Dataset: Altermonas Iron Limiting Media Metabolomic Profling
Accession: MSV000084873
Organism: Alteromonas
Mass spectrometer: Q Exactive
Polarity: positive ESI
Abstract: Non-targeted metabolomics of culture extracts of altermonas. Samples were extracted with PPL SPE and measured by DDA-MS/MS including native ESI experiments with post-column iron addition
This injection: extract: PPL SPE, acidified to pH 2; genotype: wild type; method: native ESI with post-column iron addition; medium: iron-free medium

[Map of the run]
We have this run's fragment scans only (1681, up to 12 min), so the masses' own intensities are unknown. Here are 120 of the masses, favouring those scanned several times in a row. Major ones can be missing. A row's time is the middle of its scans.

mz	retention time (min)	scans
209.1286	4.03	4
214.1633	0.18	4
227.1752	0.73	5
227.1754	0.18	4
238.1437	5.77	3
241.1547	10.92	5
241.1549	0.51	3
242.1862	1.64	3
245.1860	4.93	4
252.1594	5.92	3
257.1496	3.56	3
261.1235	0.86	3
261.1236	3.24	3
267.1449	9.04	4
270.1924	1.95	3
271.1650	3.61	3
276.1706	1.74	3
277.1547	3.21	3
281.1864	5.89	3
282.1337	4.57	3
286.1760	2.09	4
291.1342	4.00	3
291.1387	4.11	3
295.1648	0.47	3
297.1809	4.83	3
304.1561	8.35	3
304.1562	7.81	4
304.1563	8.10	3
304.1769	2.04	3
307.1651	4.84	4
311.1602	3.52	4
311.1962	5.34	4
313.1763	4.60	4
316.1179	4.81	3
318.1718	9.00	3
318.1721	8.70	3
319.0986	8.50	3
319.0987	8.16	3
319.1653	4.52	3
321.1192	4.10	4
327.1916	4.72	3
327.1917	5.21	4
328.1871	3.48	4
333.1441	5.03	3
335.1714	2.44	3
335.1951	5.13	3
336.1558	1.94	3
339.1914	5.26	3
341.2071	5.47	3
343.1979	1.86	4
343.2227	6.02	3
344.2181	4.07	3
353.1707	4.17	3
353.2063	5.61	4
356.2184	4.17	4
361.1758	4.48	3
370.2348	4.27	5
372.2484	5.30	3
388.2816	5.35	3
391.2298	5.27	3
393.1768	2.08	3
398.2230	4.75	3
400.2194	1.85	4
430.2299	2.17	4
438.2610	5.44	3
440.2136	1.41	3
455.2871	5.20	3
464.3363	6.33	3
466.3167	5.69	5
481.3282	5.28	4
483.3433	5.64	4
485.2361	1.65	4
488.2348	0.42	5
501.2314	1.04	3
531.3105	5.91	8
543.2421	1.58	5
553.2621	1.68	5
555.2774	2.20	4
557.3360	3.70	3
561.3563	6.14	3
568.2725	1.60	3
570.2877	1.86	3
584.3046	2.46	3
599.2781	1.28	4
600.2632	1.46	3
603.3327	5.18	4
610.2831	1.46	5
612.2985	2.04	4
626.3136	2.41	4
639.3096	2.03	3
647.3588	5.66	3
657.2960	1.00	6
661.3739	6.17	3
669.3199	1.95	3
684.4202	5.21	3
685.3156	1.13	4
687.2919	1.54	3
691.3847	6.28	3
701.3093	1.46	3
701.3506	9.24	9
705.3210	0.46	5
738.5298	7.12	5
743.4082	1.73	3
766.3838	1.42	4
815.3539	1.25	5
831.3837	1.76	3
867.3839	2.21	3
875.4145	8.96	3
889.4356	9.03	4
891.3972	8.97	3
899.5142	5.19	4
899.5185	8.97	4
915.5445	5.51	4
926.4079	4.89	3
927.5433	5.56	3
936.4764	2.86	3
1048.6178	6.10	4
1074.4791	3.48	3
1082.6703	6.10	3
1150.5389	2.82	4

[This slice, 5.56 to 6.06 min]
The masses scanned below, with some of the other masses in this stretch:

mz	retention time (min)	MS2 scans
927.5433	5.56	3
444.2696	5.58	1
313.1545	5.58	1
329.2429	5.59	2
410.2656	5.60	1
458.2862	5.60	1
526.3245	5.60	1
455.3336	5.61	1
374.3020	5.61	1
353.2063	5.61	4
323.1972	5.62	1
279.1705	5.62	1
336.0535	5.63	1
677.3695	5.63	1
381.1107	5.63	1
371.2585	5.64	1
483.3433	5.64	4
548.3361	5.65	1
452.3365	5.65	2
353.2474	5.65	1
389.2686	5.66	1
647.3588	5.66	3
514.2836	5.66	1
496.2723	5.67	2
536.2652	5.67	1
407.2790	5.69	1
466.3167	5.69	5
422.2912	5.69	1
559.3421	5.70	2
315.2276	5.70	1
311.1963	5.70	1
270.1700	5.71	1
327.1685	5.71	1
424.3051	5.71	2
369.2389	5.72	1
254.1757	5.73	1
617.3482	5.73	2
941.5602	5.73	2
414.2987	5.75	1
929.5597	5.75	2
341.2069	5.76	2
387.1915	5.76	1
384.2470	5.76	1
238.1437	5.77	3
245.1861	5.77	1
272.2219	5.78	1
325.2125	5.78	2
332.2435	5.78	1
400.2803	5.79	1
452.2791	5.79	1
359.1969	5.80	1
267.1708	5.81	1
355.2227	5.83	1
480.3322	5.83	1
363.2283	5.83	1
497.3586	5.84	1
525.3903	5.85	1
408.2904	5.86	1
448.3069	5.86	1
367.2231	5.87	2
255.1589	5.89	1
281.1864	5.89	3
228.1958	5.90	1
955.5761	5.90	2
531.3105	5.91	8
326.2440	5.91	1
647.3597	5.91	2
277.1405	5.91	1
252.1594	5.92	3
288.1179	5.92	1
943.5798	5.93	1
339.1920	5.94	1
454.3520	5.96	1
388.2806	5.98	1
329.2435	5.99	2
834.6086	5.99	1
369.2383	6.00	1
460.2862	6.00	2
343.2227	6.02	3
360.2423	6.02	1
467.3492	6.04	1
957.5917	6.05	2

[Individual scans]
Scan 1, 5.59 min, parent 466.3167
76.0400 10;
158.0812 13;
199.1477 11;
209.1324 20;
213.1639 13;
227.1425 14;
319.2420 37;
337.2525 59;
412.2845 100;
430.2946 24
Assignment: [M+H]+ of glycocholic acid (C26H43NO6); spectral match. CC(CCC(=O)NCC(=O)O)C1CCC2C3C(O)CC4CC(O)CCC4(C)C3CC(O)C12C.
Assigned peaks:
- 430.2946: C26H40NO4+ loss of 2 H2O
- 412.2845: C26H38NO3+ loss of 3 H2O
- 337.2525: C24H33O+
- 319.2420: C24H31+
- 227.1425: C16H19O+
- 213.1639: C16H21+
- 209.1324: C16H17+
- 199.1477: C15H19+
- 158.0812: C7H12NO3+ from *C(C)CCC(=O)NCC(=O)O
- 76.0400: C2H6NO2+

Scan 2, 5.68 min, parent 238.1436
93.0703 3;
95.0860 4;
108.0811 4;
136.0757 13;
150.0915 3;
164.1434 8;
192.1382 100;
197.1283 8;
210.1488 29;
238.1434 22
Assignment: Composition C13H20NO3+; not identified further. Possibly formed in the source. Confidence 0.97.
Assigned peaks:
- 238.1434: C13H20NO3+ precursor
- 210.1488: C12H20NO2+ loss of CO
- 192.1382: C12H18NO+ loss of CH2O2
- 164.1434: C11H18N+ loss of C2H2O3
- 136.0757: C8H10NO+
- 108.0811: C7H10N+

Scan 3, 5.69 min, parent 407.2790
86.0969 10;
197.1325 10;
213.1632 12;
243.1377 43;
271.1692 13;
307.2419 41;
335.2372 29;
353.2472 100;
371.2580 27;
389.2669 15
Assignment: Putatively 3-alpha-7-beta-12-keto (C24H38O5, [M+H]+): CC12C(=O)CC3C(C(O)CC4CC(O)CCC43C)C1CCC2C(C)CCC(=O)O.
Assigned peaks:
- 389.2669: C24H37O4+ loss of H2O
- 371.2580: C24H35O3+ loss of 2 H2O
- 353.2472: C24H33O2+ loss of 3 H2O
- 335.2372: C24H31O+
- 307.2419: C23H31+
- 213.1632: C16H21+
- 197.1325: C15H17+

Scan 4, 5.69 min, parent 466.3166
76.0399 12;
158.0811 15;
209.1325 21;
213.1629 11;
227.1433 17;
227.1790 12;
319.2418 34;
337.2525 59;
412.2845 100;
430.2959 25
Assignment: [M+H]+, C26H43NO6, CC(CCC(=O)NCC(=O)O)C1CCC2C3C(O)CC4CC(O)CCC4(C)C3CC(O)C12C, glycocholic acid [level 2] No standard was run, so an isomer is possible.
Assigned peaks:
- 430.2959: C26H40NO4+ loss of 2 H2O
- 412.2845: C26H38NO3+ loss of 3 H2O
- 337.2525: C24H33O+
- 319.2418: C24H31+
- 227.1790: C17H23+
- 227.1433: C16H19O+
- 213.1629: C16H21+
- 209.1325: C16H17+
- 158.0811: C7H12NO3+ from *C(C)CCC(=O)NCC(=O)O
- 76.0399: C2H6NO2+

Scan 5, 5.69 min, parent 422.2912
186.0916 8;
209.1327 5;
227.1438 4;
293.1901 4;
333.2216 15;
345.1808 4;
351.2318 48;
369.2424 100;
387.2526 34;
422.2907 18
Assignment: [M+NH4]+ of C24H36O5; a weak lead is 3a-7,12-diketo-cholanic-acid, CC(CCC(=O)O)C1CCC2C3C(=O)CC4CC(O)CCC4(C)C3CC(=O)C12C or something close to it. Confidence 0.68. Likely class: Steroids and steroid derivatives.
Assigned peaks:
- 422.2907: C24H40NO5+ precursor
- 387.2526: C24H35O4+ loss of H2O + NH3
- 369.2424: C24H33O3+ loss of 2 H2O + NH3
- 351.2318: C24H31O2+
- 333.2216: C24H29O+
- 293.1901: C21H25O+
- 227.1438: C16H19O+
- 209.1327: C16H17+
- 186.0916: C12H12NO+
Possible structures for C24H36O5 [M+NH4]+ (probability):
- 3a-7,12-diketo-cholanic-acid, CC(CCC(=O)O)C1CCC2C3C(=O)CC4CC(O)CCC4(C)C3CC(=O)C12C (45%)
- none of these (55%)

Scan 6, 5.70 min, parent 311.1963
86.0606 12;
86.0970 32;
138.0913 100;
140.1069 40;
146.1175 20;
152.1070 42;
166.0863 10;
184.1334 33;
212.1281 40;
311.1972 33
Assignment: Composition C16H27N2O4+; not identified further. Confidence 0.97.
Assigned peaks:
- 311.1972: C16H27N2O4+ precursor
- 212.1281: C11H18NO3+ loss of C5H9NO
- 184.1334: C10H18NO2+
- 166.0863: C9H12NO2+
- 152.1070: C9H14NO+
- 146.1175: C7H16NO2+
- 140.1069: C8H14NO+
- 138.0913: C8H12NO+
- 86.0970: C5H12N+
- 86.0606: C4H8NO+

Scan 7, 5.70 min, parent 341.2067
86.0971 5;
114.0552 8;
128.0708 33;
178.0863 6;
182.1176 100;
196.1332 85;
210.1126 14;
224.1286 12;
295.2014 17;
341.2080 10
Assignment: Tentative composition C17H29N2O5+. Confidence 0.85.
Assigned peaks:
- 341.2080: C17H29N2O5+ precursor
- 295.2014: C16H27N2O3+ loss of CH2O2
- 224.1286: C12H18NO3+
- 210.1126: C11H16NO3+
- 196.1332: C11H18NO2+
- 182.1176: C10H16NO2+
- 178.0863: C10H12NO2+
- 128.0708: C6H10NO2+
- 114.0552: C5H8NO2+
- 86.0971: C5H12N+

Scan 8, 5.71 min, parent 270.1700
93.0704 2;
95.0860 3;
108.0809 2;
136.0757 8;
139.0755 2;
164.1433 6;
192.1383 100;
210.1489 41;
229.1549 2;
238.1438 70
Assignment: Composition C14H24NO4+; not identified further. Confidence 0.99.
Assigned peaks:
- 238.1438: C13H20NO3+ loss of CH4O
- 210.1489: C12H20NO2+ loss of C2H4O2
- 192.1383: C12H18NO+ loss of C2H6O3
- 164.1433: C11H18N+
- 136.0757: C8H10NO+

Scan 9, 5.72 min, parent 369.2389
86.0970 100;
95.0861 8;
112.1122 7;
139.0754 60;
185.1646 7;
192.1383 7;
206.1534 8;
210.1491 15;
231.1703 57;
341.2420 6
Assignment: Level 4: C19H33N2O5+.
Assigned peaks:
- 341.2420: C18H33N2O4+ loss of CO
- 231.1703: C11H23N2O3+
- 210.1491: C12H20NO2+
- 206.1534: C13H20NO+
- 192.1383: C12H18NO+
- 185.1646: C10H21N2O+
- 139.0754: C8H11O2+
- 112.1122: C7H14N+
- 95.0861: C7H11+
- 86.0970: C5H12N+

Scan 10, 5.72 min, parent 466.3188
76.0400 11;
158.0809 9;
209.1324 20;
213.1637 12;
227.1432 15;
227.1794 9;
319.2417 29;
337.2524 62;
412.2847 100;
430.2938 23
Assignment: Neutral formula C26H43NO6 ([M+H]+); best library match glycocholic acid, SMILES CC(CCC(=O)NCC(=O)O)C1CCC2C3C(O)CC4CC(O)CCC4(C)C3CC(O)C12C.
Assigned peaks:
- 430.2938: C26H40NO4+ loss of 2 H2O
- 412.2847: C26H38NO3+ loss of 3 H2O
- 337.2524: C24H33O+
- 319.2417: C24H31+
- 227.1794: C17H23+
- 227.1432: C16H19O+
- 213.1637: C16H21+
- 209.1324: C16H17+
- 158.0809: C7H12NO3+ from *C(C)CCC(=O)NCC(=O)O
- 76.0400: C2H6NO2+

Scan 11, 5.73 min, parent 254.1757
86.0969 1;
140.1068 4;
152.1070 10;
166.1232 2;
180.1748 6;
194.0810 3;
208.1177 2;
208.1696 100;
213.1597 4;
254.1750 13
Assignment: Likely formula C14H23NO3 ([M+H]+, ion C14H24NO3+). Confidence 0.87.
Assigned peaks:
- 254.1750: C14H24NO3+ precursor
- 208.1696: C13H22NO+ loss of CH2O2
- 180.1748: C12H22N+ loss of C2H2O3
- 152.1070: C9H14NO+
- 140.1068: C8H14NO+
Possible structures for C14H23NO3 [M+H]+ (probability):
- CC(C)C1CC(C2CC(C(C)C)C(=O)O2)NC1=O (11%)
- CC(C)CC(NC1=CC(=O)CC(C)(C)C1)C(=O)O (in silico) (3%)
- none of these (86%)

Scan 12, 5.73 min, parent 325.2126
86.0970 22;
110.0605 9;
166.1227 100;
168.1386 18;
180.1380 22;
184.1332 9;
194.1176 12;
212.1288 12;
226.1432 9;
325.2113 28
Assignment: Composition C17H29N2O4+; not identified further. Confidence 0.99. Likely class: Carboxylic acids and derivatives.
Assigned peaks:
- 325.2113: C17H29N2O4+ precursor
- 226.1432: C12H20NO3+ loss of C5H9NO
- 212.1288: C11H18NO3+
- 194.1176: C11H16NO2+
- 184.1332: C10H18NO2+
- 180.1380: C11H18NO+
- 168.1386: C10H18NO+
- 166.1227: C10H16NO+
- 110.0605: C6H8NO+
- 86.0970: C5H12N+

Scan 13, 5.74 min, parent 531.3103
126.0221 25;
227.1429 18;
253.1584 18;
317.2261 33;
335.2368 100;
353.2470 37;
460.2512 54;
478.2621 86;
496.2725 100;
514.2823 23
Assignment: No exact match. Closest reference: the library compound, CC(CCC(=O)O)C1CCC2C3C(O)CC4CC(NCCS(=O)(=O)O)CCC4(C)C3CC(O)C12C ([M+NH4]+ 533.3255), shifted by -2.0157 (-H2). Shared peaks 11, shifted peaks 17. Likely C26H43NO7S, observed as [M+NH4]+. The formula is firmer than the structure.
Assigned peaks:
- 514.2823: C26H44NO7S+ loss of NH3
- 496.2725: C26H42NO6S+ loss of H2O + NH3
- 478.2621: C26H40NO5S+ loss of 2 H2O + NH3
- 460.2512: C26H38NO4S+
- 227.1429: C16H19O+
- 126.0221: C2H8NO3S+

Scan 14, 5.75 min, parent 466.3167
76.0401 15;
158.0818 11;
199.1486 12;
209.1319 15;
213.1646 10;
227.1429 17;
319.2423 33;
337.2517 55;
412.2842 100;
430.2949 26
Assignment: C26H43NO6, [M+H]+: glycocholic acid or an isomer (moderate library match). C1C(O)C2C(CC(O)C3(C)C(C(C)CCC(=O)NCC(=O)O)CCC23)C2(C)CCC(O)CC12.
Assigned peaks:
- 430.2949: C26H40NO4+ loss of 2 H2O
- 412.2842: C26H38NO3+ loss of 3 H2O
- 337.2517: C24H33O+
- 319.2423: C24H31+
- 227.1429: C16H19O+
- 213.1646: C16H21+
- 209.1319: C16H17+
- 199.1486: C15H19+
- 158.0818: C7H12NO3+
- 76.0401: C2H6NO2+

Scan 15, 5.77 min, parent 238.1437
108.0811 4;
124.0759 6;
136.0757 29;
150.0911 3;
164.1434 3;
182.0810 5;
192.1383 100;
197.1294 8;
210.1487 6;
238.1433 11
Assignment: Composition C13H20NO3+; not identified further. Possibly formed in the source. Confidence 0.98.
Assigned peaks:
- 238.1433: C13H20NO3+ precursor
- 210.1487: C12H20NO2+ loss of CO
- 192.1383: C12H18NO+ loss of CH2O2
- 182.0810: C9H12NO3+ loss of C4H8
- 136.0757: C8H10NO+
- 124.0759: C7H10NO+
- 108.0811: C7H10N+

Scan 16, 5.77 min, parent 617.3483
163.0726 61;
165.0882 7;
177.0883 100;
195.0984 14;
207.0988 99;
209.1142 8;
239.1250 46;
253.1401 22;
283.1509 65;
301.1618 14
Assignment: Tentative composition C23H45N12O8+. Confidence 0.60.
Assigned peaks:
- 207.0988: C8H11N6O+
- 177.0883: C7H9N6+
- 165.0882: C6H9N6+
- 163.0726: C6H7N6+
Possible structures for C23H44N12O8 [M+H]+ (probability):
- COCN(COC)c1nc(NCNc2nc(N(COC)COC)nc(N(COC)COC)n2)nc(N(COC)COC)n1 (21%)
- none of these (79%)

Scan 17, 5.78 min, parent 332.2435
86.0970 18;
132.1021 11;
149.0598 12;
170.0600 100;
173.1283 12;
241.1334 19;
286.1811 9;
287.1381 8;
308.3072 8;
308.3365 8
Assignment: Tentative composition C17H34NO5+.

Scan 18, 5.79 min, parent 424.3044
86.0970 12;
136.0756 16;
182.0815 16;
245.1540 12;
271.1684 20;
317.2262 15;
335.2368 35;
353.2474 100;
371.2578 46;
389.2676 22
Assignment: Appears at about the same time as scan 3, and together they fit one molecule, C24H38O5, as [M+H]+ there and [M+NH4]+ here. From this scan alone: Tentatively 7-Ketodeoxycholic acid, CC(CCC(=O)O)C1CCC2C3C(=O)CC4CC(O)CCC4(C)C3CC(O)C12C (C24H38O5, [M+NH4]+). Confidence 0.63.
Assigned peaks:
- 389.2676: C24H37O4+ loss of H2O + NH3
- 371.2578: C24H35O3+ loss of 2 H2O + NH3
- 353.2474: C24H33O2+
- 335.2368: C24H31O+
- 182.0815: C9H12NO3+
Possible structures for C24H38O5 [M+NH4]+ (probability):
- 7-Ketodeoxycholic acid, CC(CCC(=O)O)C1CCC2C3C(=O)CC4CC(O)CCC4(C)C3CC(O)C12C (63%)
- none of these (37%)

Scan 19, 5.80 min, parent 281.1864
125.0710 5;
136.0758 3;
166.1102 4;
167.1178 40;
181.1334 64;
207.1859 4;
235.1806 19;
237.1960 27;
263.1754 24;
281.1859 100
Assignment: Composition C15H25N2O3+; not identified further. Confidence 0.99.
Assigned peaks:
- 281.1859: C15H25N2O3+ precursor
- 263.1754: C15H23N2O2+ loss of H2O
- 237.1960: C14H25N2O+ loss of CO2
- 235.1806: C14H23N2O+ loss of CH2O2
- 207.1859: C13H23N2+ loss of C2H2O3
- 181.1334: C10H17N2O+
- 167.1178: C9H15N2O+
- 136.0758: C8H10NO+
- 125.0710: C6H9N2O+

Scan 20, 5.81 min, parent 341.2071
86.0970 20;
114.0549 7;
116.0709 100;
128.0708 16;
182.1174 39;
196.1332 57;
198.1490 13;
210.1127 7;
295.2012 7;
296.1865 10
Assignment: Composition C17H29N2O5+; not identified further. Confidence 0.99.
Assigned peaks:
- 296.1865: C16H26NO4+ loss of CH3NO
- 295.2012: C16H27N2O3+ loss of CH2O2
- 210.1127: C11H16NO3+
- 198.1490: C11H20NO2+
- 196.1332: C11H18NO2+
- 182.1174: C10H16NO2+
- 128.0708: C6H10NO2+
- 116.0709: C5H10NO2+
- 114.0549: C5H8NO2+
- 86.0970: C5H12N+

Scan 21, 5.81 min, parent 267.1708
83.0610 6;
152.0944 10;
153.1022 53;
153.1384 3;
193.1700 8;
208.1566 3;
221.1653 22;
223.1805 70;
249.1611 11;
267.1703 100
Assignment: Composition C14H23N2O3+; not identified further. Confidence 0.99.
Assigned peaks:
- 267.1703: C14H23N2O3+ precursor
- 249.1611: C14H21N2O2+ loss of H2O
- 223.1805: C13H23N2O+ loss of CO2
- 221.1653: C13H21N2O+ loss of CH2O2
- 193.1700: C12H21N2+ loss of C2H2O3
- 153.1384: C9H17N2+
- 153.1022: C8H13N2O+
- 152.0944: C8H12N2O+•
- 83.0610: C4H7N2+

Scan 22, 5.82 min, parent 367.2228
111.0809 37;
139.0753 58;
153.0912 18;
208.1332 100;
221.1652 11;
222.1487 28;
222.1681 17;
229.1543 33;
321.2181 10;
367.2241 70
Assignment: Likely formula C19H30N2O5 ([M+H]+, ion C19H31N2O5+). Confidence 0.84.
Assigned peaks:
- 367.2241: C19H31N2O5+ precursor
- 321.2181: C18H29N2O3+ loss of CH2O2
- 229.1543: C11H21N2O3+
- 222.1487: C13H20NO2+
- 221.1652: C13H21N2O+
- 208.1332: C12H18NO2+
- 153.0912: C9H13O2+
- 139.0753: C8H11O2+
- 111.0809: C7H11O+

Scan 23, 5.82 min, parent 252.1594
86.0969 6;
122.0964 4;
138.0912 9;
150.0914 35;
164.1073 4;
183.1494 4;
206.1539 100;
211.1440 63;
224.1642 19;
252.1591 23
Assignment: Composition C14H22NO3+; not identified further. Confidence 0.99.
Assigned peaks:
- 252.1591: C14H22NO3+ precursor
- 224.1642: C13H22NO2+ loss of CO
- 206.1539: C13H20NO+ loss of CH2O2
- 164.1073: C10H14NO+ loss of C4H8O2
- 150.0914: C9H12NO+
- 138.0912: C8H12NO+
- 122.0964: C8H12N+
- 86.0969: C5H12N+

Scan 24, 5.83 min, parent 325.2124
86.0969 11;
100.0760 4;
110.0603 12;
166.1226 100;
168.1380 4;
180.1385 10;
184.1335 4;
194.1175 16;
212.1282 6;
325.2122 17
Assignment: Composition C17H29N2O4+; not identified further. Confidence 0.99.
Assigned peaks:
- 325.2122: C17H29N2O4+ precursor
- 212.1282: C11H18NO3+
- 194.1175: C11H16NO2+
- 180.1385: C11H18NO+
- 168.1380: C10H18NO+
- 166.1226: C10H16NO+
- 110.0603: C6H8NO+
- 100.0760: C5H10NO+
- 86.0969: C5H12N+

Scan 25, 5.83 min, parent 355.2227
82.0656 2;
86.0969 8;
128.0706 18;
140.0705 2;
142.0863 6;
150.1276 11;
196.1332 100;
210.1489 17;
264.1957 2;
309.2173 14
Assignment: Likely formula C18H30N2O5 ([M+H]+, ion C18H31N2O5+). Confidence 0.93. Likely class: Carboxylic acids and derivatives.
Assigned peaks:
- 309.2173: C17H29N2O3+ loss of CH2O2
- 210.1489: C12H20NO2+
- 196.1332: C11H18NO2+
- 150.1276: C10H16N+
- 142.0863: C7H12NO2+
- 128.0706: C6H10NO2+
- 86.0969: C5H12N+

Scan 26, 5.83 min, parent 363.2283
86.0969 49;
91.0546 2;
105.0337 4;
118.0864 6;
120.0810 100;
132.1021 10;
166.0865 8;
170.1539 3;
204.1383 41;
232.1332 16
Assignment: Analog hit: Phe-C6:0 | CCCCCC(=O)NC(Cc1ccccc1)C(=O)O | [M+H]+ | delta +99.0684 | +C5H9NO. 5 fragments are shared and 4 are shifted. Formula C20H30N2O4, [M+H]+. The formula is firmer than the structure.
Assigned peaks:
- 232.1332: C14H18NO2+
- 204.1383: C13H18NO+
- 170.1539: C10H20NO+
- 166.0865: C9H12NO2+
- 132.1021: C6H14NO2+
- 120.0810: C8H10N+
- 91.0546: C7H7+
- 86.0969: C5H12N+

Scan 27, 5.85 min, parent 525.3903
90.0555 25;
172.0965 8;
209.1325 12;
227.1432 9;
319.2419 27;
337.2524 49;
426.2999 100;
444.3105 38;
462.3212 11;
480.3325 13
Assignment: Composition C29H53N2O6+; not identified further. Confidence 0.99.
Assigned peaks:
- 480.3325: C27H46NO6+ loss of C2H7N
- 462.3212: C27H44NO5+
- 444.3105: C27H42NO4+
- 426.2999: C27H40NO3+
- 227.1432: C16H19O+
- 209.1325: C16H17+
- 172.0965: C8H14NO3+
- 90.0555: C3H8NO2+

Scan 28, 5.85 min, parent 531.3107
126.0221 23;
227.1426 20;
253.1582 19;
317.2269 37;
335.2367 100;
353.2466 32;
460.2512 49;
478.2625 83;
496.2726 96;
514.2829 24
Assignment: Likely formula C26H43NO7S ([M+NH4]+, ion C26H47N2O7S+). Confidence 0.96. Likely class: Steroids and steroid derivatives.
Assigned peaks:
- 514.2829: C26H44NO7S+ loss of NH3
- 496.2726: C26H42NO6S+ loss of H2O + NH3
- 478.2625: C26H40NO5S+ loss of 2 H2O + NH3
- 460.2512: C26H38NO4S+
- 227.1426: C16H19O+
- 126.0221: C2H8NO3S+
Possible structures for C26H43NO7S [M+NH4]+ (probability):
- 7-oxo-taurodeoxycholate, CC(CCC(=O)NCCS(=O)(=O)O)C1CCC2C3C(=O)CC4CC(O)CCC4(C)C3CC(O)C12C (44%)
- none of these (56%)

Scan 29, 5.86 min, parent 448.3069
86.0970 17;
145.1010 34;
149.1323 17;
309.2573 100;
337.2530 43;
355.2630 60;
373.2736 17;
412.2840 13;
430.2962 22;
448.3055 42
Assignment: Composition C26H42NO5+; not identified further. Confidence 1.00.
Assigned peaks:
- 448.3055: C26H42NO5+ precursor
- 430.2962: C26H40NO4+ loss of H2O
- 412.2840: C26H38NO3+ loss of 2 H2O
- 373.2736: C24H37O3+ loss of C2H5NO2
- 355.2630: C24H35O2+ loss of C2H7NO3
- 337.2530: C24H33O+
- 309.2573: C23H33+
- 149.1323: C11H17+
- 145.1010: C11H13+
- 86.0970: C5H12N+

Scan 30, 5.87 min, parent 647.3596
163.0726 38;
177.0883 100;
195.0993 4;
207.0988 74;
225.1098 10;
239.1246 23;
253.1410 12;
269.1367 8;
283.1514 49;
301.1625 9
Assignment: Tentative composition C24H47N12O9+. Confidence 0.54.
Assigned peaks:
- 269.1367: C10H17N6O3+
- 253.1410: C10H17N6O2+
- 225.1098: C8H13N6O2+
- 195.0993: C7H11N6O+
- 177.0883: C7H9N6+
- 163.0726: C6H7N6+
Possible structures for C24H46N12O9 [M+H]+ (probability):
- COCN(COC)c1nc(NCOCNc2nc(N(COC)COC)nc(N(COC)COC)n2)nc(N(COC)COC)n1 (33%)
- none of these (67%)

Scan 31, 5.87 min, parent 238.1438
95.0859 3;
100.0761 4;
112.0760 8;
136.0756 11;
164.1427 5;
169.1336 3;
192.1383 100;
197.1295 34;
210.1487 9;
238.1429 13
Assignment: Composition C13H20NO3+; not identified further. Possibly formed in the source. Confidence 0.98.
Assigned peaks:
- 238.1429: C13H20NO3+ precursor
- 210.1487: C12H20NO2+ loss of CO
- 192.1383: C12H18NO+ loss of CH2O2
- 164.1427: C11H18N+ loss of C2H2O3
- 136.0756: C8H10NO+
- 112.0760: C6H10NO+
- 100.0761: C5H10NO+

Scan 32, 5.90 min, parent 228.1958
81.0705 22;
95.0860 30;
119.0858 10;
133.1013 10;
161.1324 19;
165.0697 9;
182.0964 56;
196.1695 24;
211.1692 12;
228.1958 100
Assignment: Likely formula C13H25NO2 ([M+H]+, ion C13H26NO2+). Confidence 0.84.
Assigned peaks:
- 228.1958: C13H26NO2+ precursor
- 211.1692: C13H23O2+ loss of NH3
- 196.1695: C12H22NO+ loss of CH4O
- 161.1324: C12H17+
- 133.1013: C10H13+
- 119.0858: C9H11+
- 95.0860: C7H11+
- 81.0705: C6H9+

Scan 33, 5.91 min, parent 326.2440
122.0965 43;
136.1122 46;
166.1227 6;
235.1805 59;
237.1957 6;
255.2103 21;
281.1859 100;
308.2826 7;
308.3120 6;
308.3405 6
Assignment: Precursor loses C2H7N to 281.1859, C3H9NO2 to 235.1805. By mass alone: 136.1122 C9H14N+, 122.0965 C8H12N+. Candidate ion formulas, none certain: C17H32N3O3+ 0.25. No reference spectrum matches.

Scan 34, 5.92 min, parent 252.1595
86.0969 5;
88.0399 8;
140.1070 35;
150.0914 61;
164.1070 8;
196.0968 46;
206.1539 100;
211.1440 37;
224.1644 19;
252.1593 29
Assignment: Composition C14H22NO3+; not identified further. Confidence 0.99.
Assigned peaks:
- 252.1593: C14H22NO3+ precursor
- 224.1644: C13H22NO2+ loss of CO
- 206.1539: C13H20NO+ loss of CH2O2
- 196.0968: C10H14NO3+ loss of C4H8
- 164.1070: C10H14NO+ loss of C4H8O2
- 150.0914: C9H12NO+
- 140.1070: C8H14NO+
- 88.0399: C3H6NO2+
- 86.0969: C5H12N+

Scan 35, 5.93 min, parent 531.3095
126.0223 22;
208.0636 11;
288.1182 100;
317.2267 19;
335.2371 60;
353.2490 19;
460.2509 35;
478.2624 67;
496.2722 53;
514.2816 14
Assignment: Likely formula C26H43NO7S ([M+NH4]+, ion C26H47N2O7S+). Confidence 0.94.
Assigned peaks:
- 514.2816: C26H44NO7S+ loss of NH3
- 496.2722: C26H42NO6S+ loss of H2O + NH3
- 478.2624: C26H40NO5S+ loss of 2 H2O + NH3
- 460.2509: C26H38NO4S+
- 288.1182: C17H20O2S+•
- 208.0636: C7H14NO4S+
- 126.0223: C2H8NO3S+
Possible structures for C26H43NO7S [M+NH4]+ (probability):
- 7-oxo-taurodeoxycholate, CC(CCC(=O)NCCS(=O)(=O)O)C1CCC2C3C(=O)CC4CC(O)CCC4(C)C3CC(O)C12C (44%)
- none of these (56%)

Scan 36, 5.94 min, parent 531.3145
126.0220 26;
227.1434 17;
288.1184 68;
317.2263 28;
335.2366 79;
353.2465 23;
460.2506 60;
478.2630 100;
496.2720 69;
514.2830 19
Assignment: Formula: undetermined. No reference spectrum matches.

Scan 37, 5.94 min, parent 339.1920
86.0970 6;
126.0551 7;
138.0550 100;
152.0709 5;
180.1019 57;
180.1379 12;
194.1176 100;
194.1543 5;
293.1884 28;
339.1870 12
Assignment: Likely formula C17H26N2O5 ([M+H]+, ion C17H27N2O5+). Confidence 0.95.
Assigned peaks:
- 194.1543: C12H20NO+
- 194.1176: C11H16NO2+
- 180.1379: C11H18NO+
- 180.1019: C10H14NO2+
- 152.0709: C8H10NO2+
- 138.0550: C7H8NO2+
- 126.0551: C6H8NO2+
- 86.0970: C5H12N+

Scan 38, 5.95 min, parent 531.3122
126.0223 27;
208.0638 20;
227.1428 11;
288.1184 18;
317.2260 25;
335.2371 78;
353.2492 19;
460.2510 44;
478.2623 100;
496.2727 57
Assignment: Likely formula C26H43NO7S ([M+NH4]+, ion C26H47N2O7S+). Confidence 0.96.
Assigned peaks:
- 496.2727: C26H42NO6S+ loss of H2O + NH3
- 478.2623: C26H40NO5S+ loss of 2 H2O + NH3
- 460.2510: C26H38NO4S+
- 288.1184: C17H20O2S+•
- 227.1428: C16H19O+
- 208.0638: C7H14NO4S+
- 126.0223: C2H8NO3S+
Possible structures for C26H43NO7S [M+NH4]+ (probability):
- 7-oxo-taurodeoxycholate, CC(CCC(=O)NCCS(=O)(=O)O)C1CCC2C3C(=O)CC4CC(O)CCC4(C)C3CC(O)C12C (44%)
- none of these (56%)

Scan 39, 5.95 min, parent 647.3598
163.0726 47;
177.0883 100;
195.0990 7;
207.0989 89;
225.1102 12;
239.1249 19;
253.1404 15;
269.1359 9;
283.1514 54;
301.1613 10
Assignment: Tentative composition C24H47N12O9+. Confidence 0.54.
Assigned peaks:
- 225.1102: C8H13N6O2+
- 207.0989: C8H11N6O+
- 195.0990: C7H11N6O+
- 177.0883: C7H9N6+
- 163.0726: C6H7N6+
Possible structures for C24H46N12O9 [M+H]+ (probability):
- COCN(COC)c1nc(NCOCNc2nc(N(COC)COC)nc(N(COC)COC)n2)nc(N(COC)COC)n1 (33%)
- none of these (67%)

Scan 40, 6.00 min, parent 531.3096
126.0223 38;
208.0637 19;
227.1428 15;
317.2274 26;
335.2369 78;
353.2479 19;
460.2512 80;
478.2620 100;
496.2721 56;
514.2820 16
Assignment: Likely formula C26H43NO7S ([M+NH4]+, ion C26H47N2O7S+). Confidence 0.97. Likely class: Steroids and steroid derivatives.
Assigned peaks:
- 514.2820: C26H44NO7S+ loss of NH3
- 496.2721: C26H42NO6S+ loss of H2O + NH3
- 478.2620: C26H40NO5S+ loss of 2 H2O + NH3
- 460.2512: C26H38NO4S+
- 227.1428: C16H19O+
- 208.0637: C7H14NO4S+
- 126.0223: C2H8NO3S+
Possible structures for C26H43NO7S [M+NH4]+ (probability):
- 7-oxo-taurodeoxycholate, CC(CCC(=O)NCCS(=O)(=O)O)C1CCC2C3C(=O)CC4CC(O)CCC4(C)C3CC(O)C12C (44%)
- none of these (56%)

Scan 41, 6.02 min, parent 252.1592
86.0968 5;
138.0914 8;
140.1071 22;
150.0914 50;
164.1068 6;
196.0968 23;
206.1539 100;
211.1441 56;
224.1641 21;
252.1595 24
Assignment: Composition C14H22NO3+; not identified further. Confidence 0.99.
Assigned peaks:
- 252.1595: C14H22NO3+ precursor
- 224.1641: C13H22NO2+ loss of CO
- 206.1539: C13H20NO+ loss of CH2O2
- 196.0968: C10H14NO3+ loss of C4H8
- 164.1068: C10H14NO+ loss of C4H8O2
- 150.0914: C9H12NO+
- 140.1071: C8H14NO+
- 138.0914: C8H12NO+
- 86.0968: C5H12N+

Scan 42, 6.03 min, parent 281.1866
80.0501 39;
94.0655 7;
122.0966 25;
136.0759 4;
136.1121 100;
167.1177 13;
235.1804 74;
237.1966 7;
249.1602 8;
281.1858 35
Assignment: Likely formula C15H24N2O3 ([M+H]+, ion C15H25N2O3+). Confidence 0.74.
Assigned peaks:
- 281.1858: C15H25N2O3+ precursor
- 249.1602: C14H21N2O2+ loss of CH4O
- 237.1966: C14H25N2O+ loss of CO2
- 235.1804: C14H23N2O+ loss of CH2O2
- 167.1177: C9H15N2O+
- 136.1121: C9H14N+
- 122.0966: C8H12N+
- 94.0655: C6H8N+
- 80.0501: C5H6N+
Possible structures for C15H24N2O3 [M+H]+ (probability):
- O=C1C(O)C(O)CC2C3CCCN4CCCC(CN12)C34 (12%)
- none of these (88%)

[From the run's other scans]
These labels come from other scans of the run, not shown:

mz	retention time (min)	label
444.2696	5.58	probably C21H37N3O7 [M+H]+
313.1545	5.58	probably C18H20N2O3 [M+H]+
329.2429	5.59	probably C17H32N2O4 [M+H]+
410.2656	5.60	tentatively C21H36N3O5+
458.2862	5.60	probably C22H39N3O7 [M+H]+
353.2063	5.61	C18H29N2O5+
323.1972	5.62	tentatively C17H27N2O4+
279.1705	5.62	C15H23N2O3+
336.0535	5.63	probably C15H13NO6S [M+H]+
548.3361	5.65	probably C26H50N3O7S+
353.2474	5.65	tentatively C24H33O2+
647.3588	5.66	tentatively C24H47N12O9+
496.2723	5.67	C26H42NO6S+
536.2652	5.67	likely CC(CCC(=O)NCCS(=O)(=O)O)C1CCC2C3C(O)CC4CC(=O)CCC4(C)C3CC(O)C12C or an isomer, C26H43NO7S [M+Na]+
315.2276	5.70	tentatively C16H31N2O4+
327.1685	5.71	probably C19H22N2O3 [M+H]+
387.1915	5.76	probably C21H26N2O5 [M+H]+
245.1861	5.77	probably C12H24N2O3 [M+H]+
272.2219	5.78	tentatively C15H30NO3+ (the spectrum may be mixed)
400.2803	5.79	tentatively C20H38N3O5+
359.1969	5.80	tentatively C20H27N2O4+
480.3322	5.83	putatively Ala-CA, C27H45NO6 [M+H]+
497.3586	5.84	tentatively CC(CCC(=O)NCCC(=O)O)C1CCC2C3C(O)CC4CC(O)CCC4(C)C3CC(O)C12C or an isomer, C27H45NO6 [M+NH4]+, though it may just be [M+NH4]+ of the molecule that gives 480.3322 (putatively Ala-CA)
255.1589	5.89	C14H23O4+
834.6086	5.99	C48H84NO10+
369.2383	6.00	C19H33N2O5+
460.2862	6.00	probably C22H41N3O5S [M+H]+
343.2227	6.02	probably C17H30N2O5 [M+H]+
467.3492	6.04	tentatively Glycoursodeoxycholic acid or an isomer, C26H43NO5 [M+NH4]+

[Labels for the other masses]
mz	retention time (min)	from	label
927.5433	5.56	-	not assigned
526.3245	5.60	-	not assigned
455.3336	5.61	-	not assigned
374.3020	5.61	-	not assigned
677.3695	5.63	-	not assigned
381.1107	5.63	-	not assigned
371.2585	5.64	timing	probably [M+H-2H2O]+ of the molecule that gives 407.2790 (putatively 3-alpha-7-beta-12-keto)
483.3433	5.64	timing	probably [M+NH4]+ of the molecule that gives 466.3167 (putatively glycocholic acid)
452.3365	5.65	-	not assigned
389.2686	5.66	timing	probably [M+H-H2O]+ of the molecule that gives 407.2790 (putatively 3-alpha-7-beta-12-keto)
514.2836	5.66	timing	probably [M+H]+ of the molecule that gives 536.2652 (C26H43NO7S)
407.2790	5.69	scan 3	putatively 3-alpha-7-beta-12-keto, C24H38O5 [M+H]+
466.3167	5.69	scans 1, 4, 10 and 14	putatively glycocholic acid, C26H43NO6 [M+H]+
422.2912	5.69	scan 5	tentatively 3a-7,12-diketo-cholanic-acid or an isomer, C24H36O5 [M+NH4]+
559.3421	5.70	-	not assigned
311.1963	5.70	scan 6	C16H27N2O4+
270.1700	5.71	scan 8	C14H24NO4+
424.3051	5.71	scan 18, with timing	tentatively 7-Ketodeoxycholic acid, C24H38O5 [M+NH4]+, though it may just be [M+NH4]+ of the molecule that gives 407.2790 (putatively 3-alpha-7-beta-12-keto)
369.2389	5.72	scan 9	C19H33N2O5+
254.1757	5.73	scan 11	probably C14H23NO3 [M+H]+
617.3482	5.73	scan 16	tentatively C23H45N12O8+
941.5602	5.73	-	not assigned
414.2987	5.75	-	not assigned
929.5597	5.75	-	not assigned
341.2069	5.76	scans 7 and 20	tentatively C17H29N2O5+
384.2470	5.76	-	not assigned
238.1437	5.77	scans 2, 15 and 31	probably C13H20NO3+
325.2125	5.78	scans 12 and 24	C17H29N2O4+
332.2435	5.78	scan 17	tentatively C17H34NO5+
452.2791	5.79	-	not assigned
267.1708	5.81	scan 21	C14H23N2O3+
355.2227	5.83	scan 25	probably C18H30N2O5 [M+H]+
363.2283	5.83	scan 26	probably C20H30N2O4 [M+H]+
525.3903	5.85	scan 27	C29H53N2O6+
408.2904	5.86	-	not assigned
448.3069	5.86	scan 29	C26H42NO5+
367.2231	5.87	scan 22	probably C19H30N2O5 [M+H]+
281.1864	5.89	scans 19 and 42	probably C15H24N2O3 [M+H]+
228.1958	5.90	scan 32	probably C13H25NO2 [M+H]+
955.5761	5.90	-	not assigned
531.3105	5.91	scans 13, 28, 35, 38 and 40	probably C26H43NO7S [M+NH4]+
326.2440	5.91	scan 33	not assigned
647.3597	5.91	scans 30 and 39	tentatively C24H47N12O9+
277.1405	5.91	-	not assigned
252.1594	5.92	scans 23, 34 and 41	C14H22NO3+
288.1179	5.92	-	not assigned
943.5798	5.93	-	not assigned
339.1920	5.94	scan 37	probably C17H26N2O5 [M+H]+
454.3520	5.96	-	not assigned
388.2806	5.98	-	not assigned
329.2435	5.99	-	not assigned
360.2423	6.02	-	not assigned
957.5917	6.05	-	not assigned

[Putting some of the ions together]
- At 5.67 min, 2 masses probably come from one molecule, likely CC(CCC(=O)NCCS(=O)(=O)O)C1CCC2C3C(O)CC4CC(=O)CCC4(C)C3CC(O)C12C or an isomer (C26H43NO7S): 536.2652 [M+Na]+ and 514.2836 [M+H]+.
- At 5.69 min, 3 masses probably come from one molecule, putatively 3-alpha-7-beta-12-keto (C24H38O5): 407.2790 [M+H]+, 389.2686 [M+H-H2O]+ and 371.2585 [M+H-2H2O]+.
- At 5.69 min, 2 masses probably come from one molecule, putatively glycocholic acid (C26H43NO6): 466.3167 [M+H]+ and 483.3433 [M+NH4]+.